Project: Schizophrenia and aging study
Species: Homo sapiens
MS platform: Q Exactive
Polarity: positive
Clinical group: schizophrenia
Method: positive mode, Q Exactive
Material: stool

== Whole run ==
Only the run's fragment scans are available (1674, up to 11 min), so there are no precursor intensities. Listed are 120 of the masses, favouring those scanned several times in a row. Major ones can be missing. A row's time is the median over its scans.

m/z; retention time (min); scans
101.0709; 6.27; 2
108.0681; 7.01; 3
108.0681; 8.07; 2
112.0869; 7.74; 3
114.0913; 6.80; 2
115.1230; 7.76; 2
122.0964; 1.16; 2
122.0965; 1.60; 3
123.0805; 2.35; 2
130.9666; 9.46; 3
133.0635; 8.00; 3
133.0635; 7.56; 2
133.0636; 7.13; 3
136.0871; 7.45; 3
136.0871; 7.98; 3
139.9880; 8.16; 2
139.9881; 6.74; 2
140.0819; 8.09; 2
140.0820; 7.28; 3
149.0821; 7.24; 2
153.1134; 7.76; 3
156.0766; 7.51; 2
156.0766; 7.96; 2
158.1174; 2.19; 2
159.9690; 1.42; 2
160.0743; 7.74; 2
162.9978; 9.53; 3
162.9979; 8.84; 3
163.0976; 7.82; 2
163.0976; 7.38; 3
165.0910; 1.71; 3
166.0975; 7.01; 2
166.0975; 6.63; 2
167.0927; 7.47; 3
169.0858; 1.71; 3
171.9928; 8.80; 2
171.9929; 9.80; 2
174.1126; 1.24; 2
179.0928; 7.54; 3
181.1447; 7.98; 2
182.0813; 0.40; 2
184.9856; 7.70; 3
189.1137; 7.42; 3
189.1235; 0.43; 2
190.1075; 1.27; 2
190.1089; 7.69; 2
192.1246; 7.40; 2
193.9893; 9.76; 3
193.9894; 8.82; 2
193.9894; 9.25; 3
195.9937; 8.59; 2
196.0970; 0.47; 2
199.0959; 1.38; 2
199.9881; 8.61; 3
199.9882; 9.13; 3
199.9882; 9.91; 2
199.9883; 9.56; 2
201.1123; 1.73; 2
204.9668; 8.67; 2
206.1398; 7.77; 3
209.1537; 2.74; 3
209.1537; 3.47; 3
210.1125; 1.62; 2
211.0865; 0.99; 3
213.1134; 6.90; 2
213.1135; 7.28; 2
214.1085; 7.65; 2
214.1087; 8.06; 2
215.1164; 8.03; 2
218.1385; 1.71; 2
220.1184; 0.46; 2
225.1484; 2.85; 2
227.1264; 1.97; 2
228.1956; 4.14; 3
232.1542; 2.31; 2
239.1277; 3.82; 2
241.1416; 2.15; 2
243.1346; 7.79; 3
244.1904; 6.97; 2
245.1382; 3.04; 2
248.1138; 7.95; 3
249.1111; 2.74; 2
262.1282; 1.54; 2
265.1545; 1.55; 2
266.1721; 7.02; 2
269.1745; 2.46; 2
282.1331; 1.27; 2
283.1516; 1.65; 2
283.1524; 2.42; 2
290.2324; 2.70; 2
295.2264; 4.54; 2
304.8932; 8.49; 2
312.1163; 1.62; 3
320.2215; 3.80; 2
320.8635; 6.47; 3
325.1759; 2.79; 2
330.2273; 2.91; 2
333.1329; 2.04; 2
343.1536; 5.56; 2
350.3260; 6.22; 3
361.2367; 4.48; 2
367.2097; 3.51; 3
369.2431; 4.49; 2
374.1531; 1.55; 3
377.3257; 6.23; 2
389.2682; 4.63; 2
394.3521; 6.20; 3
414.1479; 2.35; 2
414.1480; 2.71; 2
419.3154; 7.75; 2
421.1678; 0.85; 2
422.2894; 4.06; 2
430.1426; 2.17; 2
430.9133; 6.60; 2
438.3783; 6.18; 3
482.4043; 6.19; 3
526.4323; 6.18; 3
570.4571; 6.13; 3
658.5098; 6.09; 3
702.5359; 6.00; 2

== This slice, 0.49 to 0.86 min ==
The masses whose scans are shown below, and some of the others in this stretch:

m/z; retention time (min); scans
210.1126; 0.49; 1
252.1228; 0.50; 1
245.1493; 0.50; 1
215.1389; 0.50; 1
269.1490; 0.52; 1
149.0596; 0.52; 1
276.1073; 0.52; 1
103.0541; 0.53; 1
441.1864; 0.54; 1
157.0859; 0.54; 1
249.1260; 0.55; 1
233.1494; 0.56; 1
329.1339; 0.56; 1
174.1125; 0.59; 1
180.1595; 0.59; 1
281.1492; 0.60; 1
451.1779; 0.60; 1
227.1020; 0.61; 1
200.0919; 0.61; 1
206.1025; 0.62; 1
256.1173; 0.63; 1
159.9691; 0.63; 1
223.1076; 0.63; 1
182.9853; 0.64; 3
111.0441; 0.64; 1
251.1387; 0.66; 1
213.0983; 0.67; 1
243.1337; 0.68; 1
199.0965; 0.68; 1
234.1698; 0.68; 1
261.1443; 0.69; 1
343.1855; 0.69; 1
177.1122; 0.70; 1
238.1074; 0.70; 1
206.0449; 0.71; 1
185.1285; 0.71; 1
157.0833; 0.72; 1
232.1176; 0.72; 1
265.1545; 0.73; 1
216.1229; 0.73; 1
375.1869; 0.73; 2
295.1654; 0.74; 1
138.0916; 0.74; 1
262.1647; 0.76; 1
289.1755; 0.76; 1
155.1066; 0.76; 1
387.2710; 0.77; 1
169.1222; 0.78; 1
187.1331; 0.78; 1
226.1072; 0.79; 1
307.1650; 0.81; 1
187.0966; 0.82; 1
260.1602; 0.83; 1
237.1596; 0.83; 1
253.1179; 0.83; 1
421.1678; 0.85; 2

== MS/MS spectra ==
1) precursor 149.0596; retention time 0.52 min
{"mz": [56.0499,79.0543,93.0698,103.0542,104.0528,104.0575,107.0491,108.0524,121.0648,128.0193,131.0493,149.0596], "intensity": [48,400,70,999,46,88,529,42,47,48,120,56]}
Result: C9H9O2+; most likely C9H8O2 as [M+H]+. No structure assigned. Estimated probability 0.98.
Peaks:
149.0596 C9H9O2+ precursor
131.0493 C9H7O+ (H2O lost)
121.0648 C8H9O+ (CO lost)
107.0491 C7H7O+ (C2H2O lost)
103.0542 C8H7+ (CH2O2 lost)
93.0698 C7H9+ (C2O2 lost)
79.0543 C6H7+ (C3H2O2 lost)

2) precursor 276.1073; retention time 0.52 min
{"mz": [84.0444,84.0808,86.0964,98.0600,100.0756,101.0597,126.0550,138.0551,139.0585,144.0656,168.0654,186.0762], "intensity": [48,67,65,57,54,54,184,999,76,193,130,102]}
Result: The ion is C11H18NO7+. Estimated probability 1.00. Class: Organooxygen compounds.
Peaks:
186.0762 C8H12NO4+ (C3H6O3 lost)
168.0654 C8H10NO3+
144.0656 C6H10NO3+
138.0551 C7H8NO2+
126.0550 C6H8NO2+
101.0597 C5H9O2+
100.0756 C5H10NO+
98.0600 C5H8NO+
86.0964 C5H12N+
84.0808 C5H10N+
84.0444 C4H6NO+

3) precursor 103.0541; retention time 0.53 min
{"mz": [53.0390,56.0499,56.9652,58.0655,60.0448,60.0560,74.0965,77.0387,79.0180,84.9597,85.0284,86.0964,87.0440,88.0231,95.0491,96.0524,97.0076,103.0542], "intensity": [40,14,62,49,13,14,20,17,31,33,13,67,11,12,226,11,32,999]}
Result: Fragments with one fitting formula: 77.0387 C6H5+, 53.0390 C4H5+.

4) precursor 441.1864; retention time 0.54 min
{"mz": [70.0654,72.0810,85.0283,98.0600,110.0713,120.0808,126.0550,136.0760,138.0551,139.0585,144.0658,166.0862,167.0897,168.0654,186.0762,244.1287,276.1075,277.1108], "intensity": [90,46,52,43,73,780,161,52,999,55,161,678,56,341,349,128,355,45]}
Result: C20H29N2O9+; most likely C20H28N2O9 as [M+H]+. No structure assigned. Estimated probability 0.97.
Peaks:
276.1075 C11H18NO7+
186.0762 C8H12NO4+
168.0654 C8H10NO3+
166.0862 C9H12NO2+
144.0658 C6H10NO3+
138.0551 C7H8NO2+
136.0760 C8H10NO+
126.0550 C6H8NO2+
120.0808 C8H10N+
98.0600 C5H8NO+
85.0283 C4H5O2+
72.0810 C4H10N+
70.0654 C4H8N+

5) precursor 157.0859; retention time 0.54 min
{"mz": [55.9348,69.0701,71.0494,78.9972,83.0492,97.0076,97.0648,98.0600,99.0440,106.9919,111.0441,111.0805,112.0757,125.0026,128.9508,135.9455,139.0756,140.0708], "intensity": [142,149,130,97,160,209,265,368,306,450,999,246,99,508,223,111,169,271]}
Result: C8H13O3+; most likely C8H12O3 as [M+H]+. No structure assigned. Estimated probability 0.89.
Structure candidates for C8H12O3 [M+H]+, most likely first:
6-(2-oxopropyl)oxan-2-one, CC(=O)CC1CCCC(=O)O1, p=8%
3-(3-oxobutyl)oxolan-2-one, CC(=O)CCC1CCOC1=O, p=3%
other, p=89%
Peaks:
139.0756 C8H11O2+ (H2O lost)
111.0805 C7H11O+ (CH2O2 lost)
111.0441 C6H7O2+ (C2H6O lost)
99.0440 C5H7O2+ (C3H6O lost)
97.0648 C6H9O+ (C2H4O2 lost)
83.0492 C5H7O+ (C3H6O2 lost)
71.0494 C4H7O+ (C4H6O2 lost)
69.0701 C5H9+ (C3H4O3 lost)

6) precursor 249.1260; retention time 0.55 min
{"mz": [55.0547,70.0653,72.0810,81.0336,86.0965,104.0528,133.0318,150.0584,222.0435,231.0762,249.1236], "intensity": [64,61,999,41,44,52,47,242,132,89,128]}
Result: [M+H]+ of C10H20N2O3S; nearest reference CSCCC(NC(=O)C(N)C(C)C)C(=O)O, or a close isomer. Compound class: Carboxylic acids and derivatives.
Peaks:
150.0584 C5H12NO2S+ (C5H9NO lost)
133.0318 C5H9O2S+
104.0528 C4H10NS+
86.0965 C5H12N+
72.0810 C4H10N+
70.0653 C4H8N+
55.0547 C4H7+

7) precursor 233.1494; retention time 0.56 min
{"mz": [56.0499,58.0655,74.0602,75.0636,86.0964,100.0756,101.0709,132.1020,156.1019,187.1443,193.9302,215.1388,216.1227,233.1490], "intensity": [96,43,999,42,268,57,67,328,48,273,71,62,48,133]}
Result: The ion is C10H21N2O4+. Estimated probability 1.00. Class: Carboxylic acids and derivatives.
Peaks:
233.1490 C10H21N2O4+ precursor
216.1227 C10H18NO4+ (NH3 lost)
215.1388 C10H19N2O3+ (H2O lost)
187.1443 C9H19N2O2+ (CH2O2 lost)
156.1019 C8H14NO2+ (C2H7NO2 lost)
132.1020 C6H14NO2+
101.0709 C4H9N2O+
100.0756 C5H10NO+
86.0964 C5H12N+
74.0602 C3H8NO+
58.0655 C3H8N+
56.0499 C3H6N+

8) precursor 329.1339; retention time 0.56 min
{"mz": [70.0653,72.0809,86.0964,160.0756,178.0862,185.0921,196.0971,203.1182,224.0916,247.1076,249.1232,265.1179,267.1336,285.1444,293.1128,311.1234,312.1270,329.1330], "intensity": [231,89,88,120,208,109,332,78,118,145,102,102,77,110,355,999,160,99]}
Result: C14H21N2O7+; most likely C14H20N2O7 as [M+H]+. No structure assigned. Estimated probability 0.96.
Peaks:
329.1330 C14H21N2O7+ precursor
311.1234 C14H19N2O6+ (H2O lost)
293.1128 C14H17N2O5+ (2 H2O lost)
285.1444 C13H21N2O5+ (CO2 lost)
267.1336 C13H19N2O4+ (CH2O3 lost)
265.1179 C13H17N2O4+ (CH2O2 + H2O lost)
249.1232 C13H17N2O3+ (CH4O4 lost)
247.1076 C13H15N2O3+
224.0916 C11H14NO4+
203.1182 C12H15N2O+
196.0971 C10H14NO3+
185.0921 C8H13N2O3+
178.0862 C10H12NO2+
160.0756 C10H10NO+
86.0964 C5H12N+
72.0809 C4H10N+
70.0653 C4H8N+

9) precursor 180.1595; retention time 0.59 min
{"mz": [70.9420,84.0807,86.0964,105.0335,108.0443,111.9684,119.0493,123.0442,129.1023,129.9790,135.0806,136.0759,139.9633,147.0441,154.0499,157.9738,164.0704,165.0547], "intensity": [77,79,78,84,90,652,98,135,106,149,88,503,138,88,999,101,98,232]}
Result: Likely inorganic or metal-containing ion. A better scan would help confirm this. Estimated probability 0.78.

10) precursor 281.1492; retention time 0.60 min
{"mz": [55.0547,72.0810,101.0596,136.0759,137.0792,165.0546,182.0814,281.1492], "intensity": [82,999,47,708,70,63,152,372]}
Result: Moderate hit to Val-Tyr, CC(C)C(N)C(=O)NC(Cc1ccc(O)cc1)C(=O)O; C14H20N2O4 as [M+H]+. The formula is firmer than the structure. Ambiguous: Tyrosyl-Valine (CC(C)C(NC(=O)C(N)Cc1ccc(O)cc1)C(=O)O) fits too. Belongs to Organic acids and derivatives > Carboxylic acids and derivatives.
Peaks:
281.1492 C14H21N2O4+ precursor
182.0814 C9H12NO3+ (C5H9NO lost)
165.0546 C9H9O3+
136.0759 C8H10NO+
72.0810 C4H10N+
55.0547 C4H7+

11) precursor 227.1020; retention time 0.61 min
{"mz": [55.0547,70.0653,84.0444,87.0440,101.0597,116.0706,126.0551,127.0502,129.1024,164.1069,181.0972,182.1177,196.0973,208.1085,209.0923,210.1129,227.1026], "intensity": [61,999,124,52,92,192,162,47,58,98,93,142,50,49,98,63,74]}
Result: C10H15N2O4+; most likely C10H14N2O4 as [M+H]+. No structure assigned. Estimated probability 0.91. Class: Carboxylic acids and derivatives.
Peaks:
227.1026 C10H15N2O4+ precursor
209.0923 C10H13N2O3+ (H2O lost)
181.0972 C9H13N2O2+ (CH2O2 lost)
129.1024 C6H13N2O+ (C4H2O3 lost)
127.0502 C5H7N2O2+
126.0551 C6H8NO2+
116.0706 C5H10NO2+
101.0597 C5H9O2+
87.0440 C4H7O2+
84.0444 C4H6NO+
70.0653 C4H8N+
55.0547 C4H7+

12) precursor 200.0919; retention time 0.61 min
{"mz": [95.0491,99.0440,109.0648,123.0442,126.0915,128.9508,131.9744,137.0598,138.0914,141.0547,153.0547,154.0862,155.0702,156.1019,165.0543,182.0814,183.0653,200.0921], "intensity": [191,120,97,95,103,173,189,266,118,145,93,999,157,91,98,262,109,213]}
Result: C9H14NO4+; most likely C9H13NO4 as [M+H]+. No structure assigned. Estimated probability 0.72.
Peaks:
200.0921 C9H14NO4+ precursor
183.0653 C9H11O4+ (NH3 lost)
182.0814 C9H12NO3+ (H2O lost)
165.0543 C9H9O3+ (H2O + NH3 lost)
156.1019 C8H14NO2+ (CO2 lost)
155.0702 C8H11O3+ (CH3NO lost)
154.0862 C8H12NO2+ (CH2O2 lost)
153.0547 C8H9O3+ (CH5NO lost)
141.0547 C7H9O3+ (C2H5NO lost)
138.0914 C8H12NO+ (CH2O3 lost)
137.0598 C8H9O2+ (CH5NO2 lost)
126.0915 C7H12NO+ (C2H2O3 lost)
123.0442 C7H7O2+ (C2H7NO2 lost)
109.0648 C7H9O+ (C2H5NO3 lost)
99.0440 C5H7O2+
95.0491 C6H7O+

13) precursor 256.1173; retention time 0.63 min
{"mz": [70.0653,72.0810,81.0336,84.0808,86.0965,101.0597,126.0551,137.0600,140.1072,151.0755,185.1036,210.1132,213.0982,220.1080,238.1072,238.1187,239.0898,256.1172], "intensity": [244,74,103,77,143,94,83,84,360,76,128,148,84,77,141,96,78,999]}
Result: Best ion formula, uncertain: C12H18NO5+. Estimated probability 0.81.
Peaks:
256.1172 C12H18NO5+ precursor
238.1072 C12H16NO4+ (H2O lost)
210.1132 C11H16NO3+ (CH2O2 lost)
151.0755 C9H11O2+
140.1072 C8H14NO+
137.0600 C8H9O2+
126.0551 C6H8NO2+
101.0597 C5H9O2+
86.0965 C5H12N+
84.0808 C5H10N+
81.0336 C5H5O+
72.0810 C4H10N+
70.0653 C4H8N+

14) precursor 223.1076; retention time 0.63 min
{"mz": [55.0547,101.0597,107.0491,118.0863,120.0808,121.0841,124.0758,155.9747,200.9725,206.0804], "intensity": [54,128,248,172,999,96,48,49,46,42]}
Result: C11H15N2O3+; most likely C11H14N2O3 as [M+H]+. No structure assigned. Estimated probability 0.98. Class: Carboxylic acids and derivatives.
Peaks:
206.0804 C11H12NO3+ (NH3 lost)
124.0758 C7H10NO+ (C4H5NO2 lost)
120.0808 C8H10N+
118.0863 C5H12NO2+
107.0491 C7H7O+
101.0597 C5H9O2+
55.0547 C4H7+

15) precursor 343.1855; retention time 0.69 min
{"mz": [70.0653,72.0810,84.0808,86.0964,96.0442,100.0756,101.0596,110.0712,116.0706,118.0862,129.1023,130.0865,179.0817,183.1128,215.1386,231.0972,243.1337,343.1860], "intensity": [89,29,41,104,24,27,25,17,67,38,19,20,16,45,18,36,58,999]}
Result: Best ion formula, uncertain: C16H27N2O6+. Another ion of the same compound would help confirm this. Estimated probability 0.66.
Peaks:
343.1860 C16H27N2O6+ precursor
243.1337 C11H19N2O4+
231.0972 C9H15N2O5+
215.1386 C10H19N2O3+
183.1128 C9H15N2O2+
179.0817 C9H11N2O2+
130.0865 C6H12NO2+
129.1023 C6H13N2O+
118.0862 C5H12NO2+
116.0706 C5H10NO2+
101.0596 C5H9O2+
100.0756 C5H10NO+
96.0442 C5H6NO+
86.0964 C5H12N+
84.0808 C5H10N+
72.0810 C4H10N+
70.0653 C4H8N+

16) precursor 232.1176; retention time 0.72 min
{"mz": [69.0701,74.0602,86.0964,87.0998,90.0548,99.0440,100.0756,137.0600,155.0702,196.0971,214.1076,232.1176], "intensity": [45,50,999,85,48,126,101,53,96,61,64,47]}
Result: C10H18NO5+; most likely C10H17NO5 as [M+H]+. No structure assigned. Estimated probability 0.96. Class: Carboxylic acids and derivatives.
Peaks:
232.1176 C10H18NO5+ precursor
214.1076 C10H16NO4+ (H2O lost)
196.0971 C10H14NO3+ (2 H2O lost)
155.0702 C8H11O3+ (C2H7NO2 lost)
137.0600 C8H9O2+
100.0756 C5H10NO+
99.0440 C5H7O2+
90.0548 C3H8NO2+
86.0964 C5H12N+
74.0602 C3H8NO+
69.0701 C5H9+

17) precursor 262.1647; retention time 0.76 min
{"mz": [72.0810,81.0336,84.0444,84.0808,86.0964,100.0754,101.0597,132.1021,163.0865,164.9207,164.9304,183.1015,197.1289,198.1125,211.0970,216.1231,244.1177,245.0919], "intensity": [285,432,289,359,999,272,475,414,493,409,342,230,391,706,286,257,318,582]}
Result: Best ion formula, uncertain: C12H24NO5+. Estimated probability 0.57.
Peaks:
216.1231 C10H18NO4+ (C2H6O lost)
198.1125 C10H16NO3+
183.1015 C10H15O3+
132.1021 C6H14NO2+
101.0597 C5H9O2+
100.0754 C5H10NO+
86.0964 C5H12N+
84.0808 C5H10N+
84.0444 C4H6NO+
81.0336 C5H5O+
72.0810 C4H10N+

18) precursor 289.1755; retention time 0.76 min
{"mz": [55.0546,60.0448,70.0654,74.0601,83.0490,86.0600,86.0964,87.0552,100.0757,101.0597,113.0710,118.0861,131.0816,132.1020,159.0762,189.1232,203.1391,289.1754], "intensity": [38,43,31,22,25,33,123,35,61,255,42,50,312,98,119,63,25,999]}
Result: The ion is C13H25N2O5+. Estimated probability 0.93. Class: Carboxylic acids and derivatives.
Peaks:
289.1754 C13H25N2O5+ precursor
203.1391 C9H19N2O3+ (C4H6O2 lost)
189.1232 C8H17N2O3+
159.0762 C6H11N2O3+
132.1020 C6H14NO2+
131.0816 C5H11N2O2+
118.0861 C5H12NO2+
113.0710 C5H9N2O+
101.0597 C5H9O2+
100.0757 C5H10NO+
87.0552 C3H7N2O+
86.0964 C5H12N+
86.0600 C4H8NO+
83.0490 C5H7O+
74.0601 C3H8NO+
70.0654 C4H8N+
60.0448 C2H6NO+
55.0546 C4H7+

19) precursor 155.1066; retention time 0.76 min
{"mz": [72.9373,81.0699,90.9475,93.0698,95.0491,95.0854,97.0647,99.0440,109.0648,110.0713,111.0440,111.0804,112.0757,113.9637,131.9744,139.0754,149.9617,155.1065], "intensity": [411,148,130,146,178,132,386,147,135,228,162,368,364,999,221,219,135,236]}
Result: C9H15O2+; most likely C9H14O2 as [M+H]+. No structure assigned.

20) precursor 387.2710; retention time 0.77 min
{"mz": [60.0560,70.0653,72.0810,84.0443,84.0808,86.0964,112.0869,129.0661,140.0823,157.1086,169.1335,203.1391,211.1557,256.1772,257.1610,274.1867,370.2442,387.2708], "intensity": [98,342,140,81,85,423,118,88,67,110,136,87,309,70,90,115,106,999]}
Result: C17H35N6O4+; most likely C17H34N6O4 as [M+H]+. No structure assigned. Estimated probability 0.95. Class: Polypeptides.
Structure candidates for C17H34N6O4 [M+H]+, most likely first:
Arg-Val-Ile, CCC(C)C(NC(=O)C(NC(=O)C(N)CCCN=C(N)N)C(C)C)C(=O)O, p=17%
Arg-Val-Leu, CC(C)CC(NC(=O)C(NC(=O)C(N)CCCN=C(N)N)C(C)C)C(=O)O, p=9%
other, p=74%
Peaks:
387.2708 C17H35N6O4+ precursor
370.2442 C17H32N5O4+ (NH3 lost)
274.1867 C11H24N5O3+
257.1610 C11H21N4O3+
256.1772 C11H22N5O2+
211.1557 C10H19N4O+
203.1391 C9H19N2O3+
169.1335 C9H17N2O+
157.1086 C6H13N4O+
140.0823 C6H10N3O+
129.0661 C5H9N2O2+
112.0869 C5H10N3+
86.0964 C5H12N+
84.0808 C5H10N+
84.0443 C4H6NO+
72.0810 C4H10N+
70.0653 C4H8N+

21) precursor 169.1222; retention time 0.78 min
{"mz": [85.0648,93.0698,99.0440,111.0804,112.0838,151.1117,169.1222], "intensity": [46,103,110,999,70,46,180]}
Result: The ion is C10H17O2+. Estimated probability 1.00.
Peaks:
169.1222 C10H17O2+ precursor
151.1117 C10H15O+ (H2O lost)
111.0804 C7H11O+ (C3H6O lost)
99.0440 C5H7O2+ (C5H10 lost)
93.0698 C7H9+ (C3H8O2 lost)
85.0648 C5H9O+ (C5H8O lost)

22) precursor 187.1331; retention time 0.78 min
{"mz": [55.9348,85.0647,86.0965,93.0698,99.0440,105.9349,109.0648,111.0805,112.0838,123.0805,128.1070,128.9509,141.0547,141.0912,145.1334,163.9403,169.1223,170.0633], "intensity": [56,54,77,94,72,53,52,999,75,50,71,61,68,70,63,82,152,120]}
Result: C10H19O3+; most likely C10H18O3 as [M+H]+. No structure assigned. Estimated probability 0.75.
Peaks:
169.1223 C10H17O2+ (H2O lost)
141.0912 C8H13O2+ (C2H6O lost)
123.0805 C8H11O+
111.0805 C7H11O+ (C3H8O2 lost)
109.0648 C7H9O+
99.0440 C5H7O2+ (C5H12O lost)
93.0698 C7H9+
85.0647 C5H9O+

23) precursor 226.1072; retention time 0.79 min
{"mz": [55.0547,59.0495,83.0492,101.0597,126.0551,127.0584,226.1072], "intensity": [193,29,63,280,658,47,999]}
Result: Best ion formula, uncertain: C11H16NO4+. Estimated probability 0.63.
Structure candidates for C11H15NO4 [M+H]+, most likely first:
5-(3-hydroxy-2-methyl-4-oxo-1-pyridinyl)pentanoic acid, Cc1c(O)c(=O)ccn1CCCCC(=O)O, p=35%
other, p=65%
Peaks:
226.1072 C11H16NO4+ precursor
126.0551 C6H8NO2+
101.0597 C5H9O2+
83.0492 C5H7O+
59.0495 C3H7O+
55.0547 C4H7+

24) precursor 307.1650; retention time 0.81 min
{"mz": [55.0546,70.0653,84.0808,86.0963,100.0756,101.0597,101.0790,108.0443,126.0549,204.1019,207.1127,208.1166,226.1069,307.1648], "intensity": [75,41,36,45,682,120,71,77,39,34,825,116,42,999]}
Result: Best ion formula, uncertain: C16H23N2O4+. Another ion of the same compound would help confirm this. Estimated probability 0.78.
Peaks:
307.1648 C16H23N2O4+ precursor
226.1069 C11H16NO4+ (C5H7N lost)
207.1127 C11H15N2O2+
204.1019 C12H14NO2+
126.0549 C6H8NO2+
108.0443 C6H6NO+
101.0597 C5H9O2+
100.0756 C5H10NO+
86.0963 C5H12N+
84.0808 C5H10N+
70.0653 C4H8N+
55.0546 C4H7+

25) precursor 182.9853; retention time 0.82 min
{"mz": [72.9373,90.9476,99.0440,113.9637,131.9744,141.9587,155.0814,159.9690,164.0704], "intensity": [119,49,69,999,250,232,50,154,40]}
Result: Likely inorganic or metal-containing ion. Estimated probability 0.80.

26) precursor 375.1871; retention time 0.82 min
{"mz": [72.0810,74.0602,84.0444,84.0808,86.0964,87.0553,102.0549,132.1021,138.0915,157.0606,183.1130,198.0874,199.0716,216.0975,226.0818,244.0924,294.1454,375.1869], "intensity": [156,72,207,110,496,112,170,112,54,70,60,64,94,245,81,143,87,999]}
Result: [M+H]+ of C15H26N4O7; a weak lead is Asn-Glu-Ile, CCC(C)C(NC(=O)C(CCC(=O)O)NC(=O)C(N)CC(N)=O)C(=O)O or something close to it. Estimated probability 0.52.
Structure candidates for C15H26N4O7 [M+H]+, most likely first:
Asn-Glu-Ile, CCC(C)C(NC(=O)C(CCC(=O)O)NC(=O)C(N)CC(N)=O)C(=O)O, p=34%
Asn-Glu-Leu, CC(C)CC(NC(=O)C(CCC(=O)O)NC(=O)C(N)CC(N)=O)C(=O)O, p=3%
other, p=63%
Peaks:
375.1869 C15H27N4O7+ precursor
294.1454 C14H20N3O4+
244.0924 C9H14N3O5+
226.0818 C9H12N3O4+
216.0975 C8H14N3O4+
199.0716 C8H11N2O4+
198.0874 C8H12N3O3+
183.1130 C9H15N2O2+
157.0606 C6H9N2O3+
138.0915 C8H12NO+
132.1021 C6H14NO2+
102.0549 C4H8NO2+
87.0553 C3H7N2O+
86.0964 C5H12N+
84.0808 C5H10N+
84.0444 C4H6NO+
74.0602 C3H8NO+
72.0810 C4H10N+

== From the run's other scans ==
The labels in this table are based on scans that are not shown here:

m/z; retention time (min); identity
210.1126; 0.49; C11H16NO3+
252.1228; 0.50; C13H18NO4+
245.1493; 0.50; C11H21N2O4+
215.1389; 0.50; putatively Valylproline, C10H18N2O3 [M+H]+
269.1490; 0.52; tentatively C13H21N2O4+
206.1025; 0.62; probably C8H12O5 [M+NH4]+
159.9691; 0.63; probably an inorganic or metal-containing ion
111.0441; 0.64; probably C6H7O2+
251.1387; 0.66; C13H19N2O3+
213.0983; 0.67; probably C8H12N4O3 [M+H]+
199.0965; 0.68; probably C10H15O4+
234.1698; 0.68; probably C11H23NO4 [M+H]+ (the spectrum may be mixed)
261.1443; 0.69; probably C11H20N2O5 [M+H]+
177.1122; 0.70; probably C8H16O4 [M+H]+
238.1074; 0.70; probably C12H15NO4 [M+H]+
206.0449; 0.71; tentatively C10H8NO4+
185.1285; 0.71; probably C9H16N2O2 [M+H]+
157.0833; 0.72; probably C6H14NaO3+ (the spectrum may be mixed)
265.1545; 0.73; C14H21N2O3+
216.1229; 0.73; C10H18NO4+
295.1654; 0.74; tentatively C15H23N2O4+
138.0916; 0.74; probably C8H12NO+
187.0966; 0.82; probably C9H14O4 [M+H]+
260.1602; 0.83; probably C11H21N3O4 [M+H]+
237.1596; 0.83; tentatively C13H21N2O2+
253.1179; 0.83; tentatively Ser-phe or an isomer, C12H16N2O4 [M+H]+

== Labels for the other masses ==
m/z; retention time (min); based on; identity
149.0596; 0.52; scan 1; probably C9H8O2 [M+H]+
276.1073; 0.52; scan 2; C11H18NO7+
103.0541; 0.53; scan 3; unlabelled
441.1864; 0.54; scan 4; probably C20H28N2O9 [M+H]+
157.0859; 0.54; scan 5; probably C8H12O3 [M+H]+
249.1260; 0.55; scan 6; tentatively CSCCC(NC(=O)C(N)C(C)C)C(=O)O or an isomer, C10H20N2O3S [M+H]+
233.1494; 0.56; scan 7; C10H21N2O4+
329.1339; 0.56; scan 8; probably C14H20N2O7 [M+H]+
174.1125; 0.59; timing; probably [M+NH4]+ of the molecule that gives 157.0859 (C8H12O3)
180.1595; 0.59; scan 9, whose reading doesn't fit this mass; unlabelled
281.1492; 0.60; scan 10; tentatively Val-Tyr or an isomer, C14H20N2O4 [M+H]+
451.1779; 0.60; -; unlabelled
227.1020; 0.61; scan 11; probably C10H14N2O4 [M+H]+
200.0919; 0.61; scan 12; probably C9H13NO4 [M+H]+
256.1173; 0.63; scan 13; tentatively C12H18NO5+
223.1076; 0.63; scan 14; probably C11H14N2O3 [M+H]+
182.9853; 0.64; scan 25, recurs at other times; probably an inorganic or metal-containing ion (perhaps background, or a peak's tail)
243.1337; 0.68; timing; probably [M+H-H2O]+ of the molecule that gives 261.1443 (C11H20N2O5)
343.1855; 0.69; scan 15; tentatively C16H27N2O6+
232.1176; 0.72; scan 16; probably C10H17NO5 [M+H]+
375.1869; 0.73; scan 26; tentatively Asn-Glu-Ile or an isomer, C15H26N4O7 [M+H]+
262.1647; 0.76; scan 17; tentatively C12H24NO5+
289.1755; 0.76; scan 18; C13H25N2O5+
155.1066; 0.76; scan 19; probably C9H14O2 [M+H]+
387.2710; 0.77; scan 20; probably C17H34N6O4 [M+H]+
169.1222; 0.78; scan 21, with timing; probably [M+H-H2O]+ of the molecule that gives 187.1331 (C10H18O3)
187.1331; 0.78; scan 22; probably C10H18O3 [M+H]+
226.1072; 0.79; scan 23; tentatively C11H16NO4+
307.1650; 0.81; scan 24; tentatively C16H23N2O4+
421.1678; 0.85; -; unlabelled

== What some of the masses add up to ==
- At 0.54 min, 2 masses probably come from one molecule, C8H12O3: 157.0859 [M+H]+ and 174.1125 [M+NH4]+.
- At 0.69 min, 2 masses probably come from one molecule, C11H20N2O5: 261.1443 [M+H]+ and 243.1337 [M+H-H2O]+.
- At 0.78 min, 2 masses probably come from one molecule, C10H18O3: 187.1331 [M+H]+ and 169.1222 [M+H-H2O]+.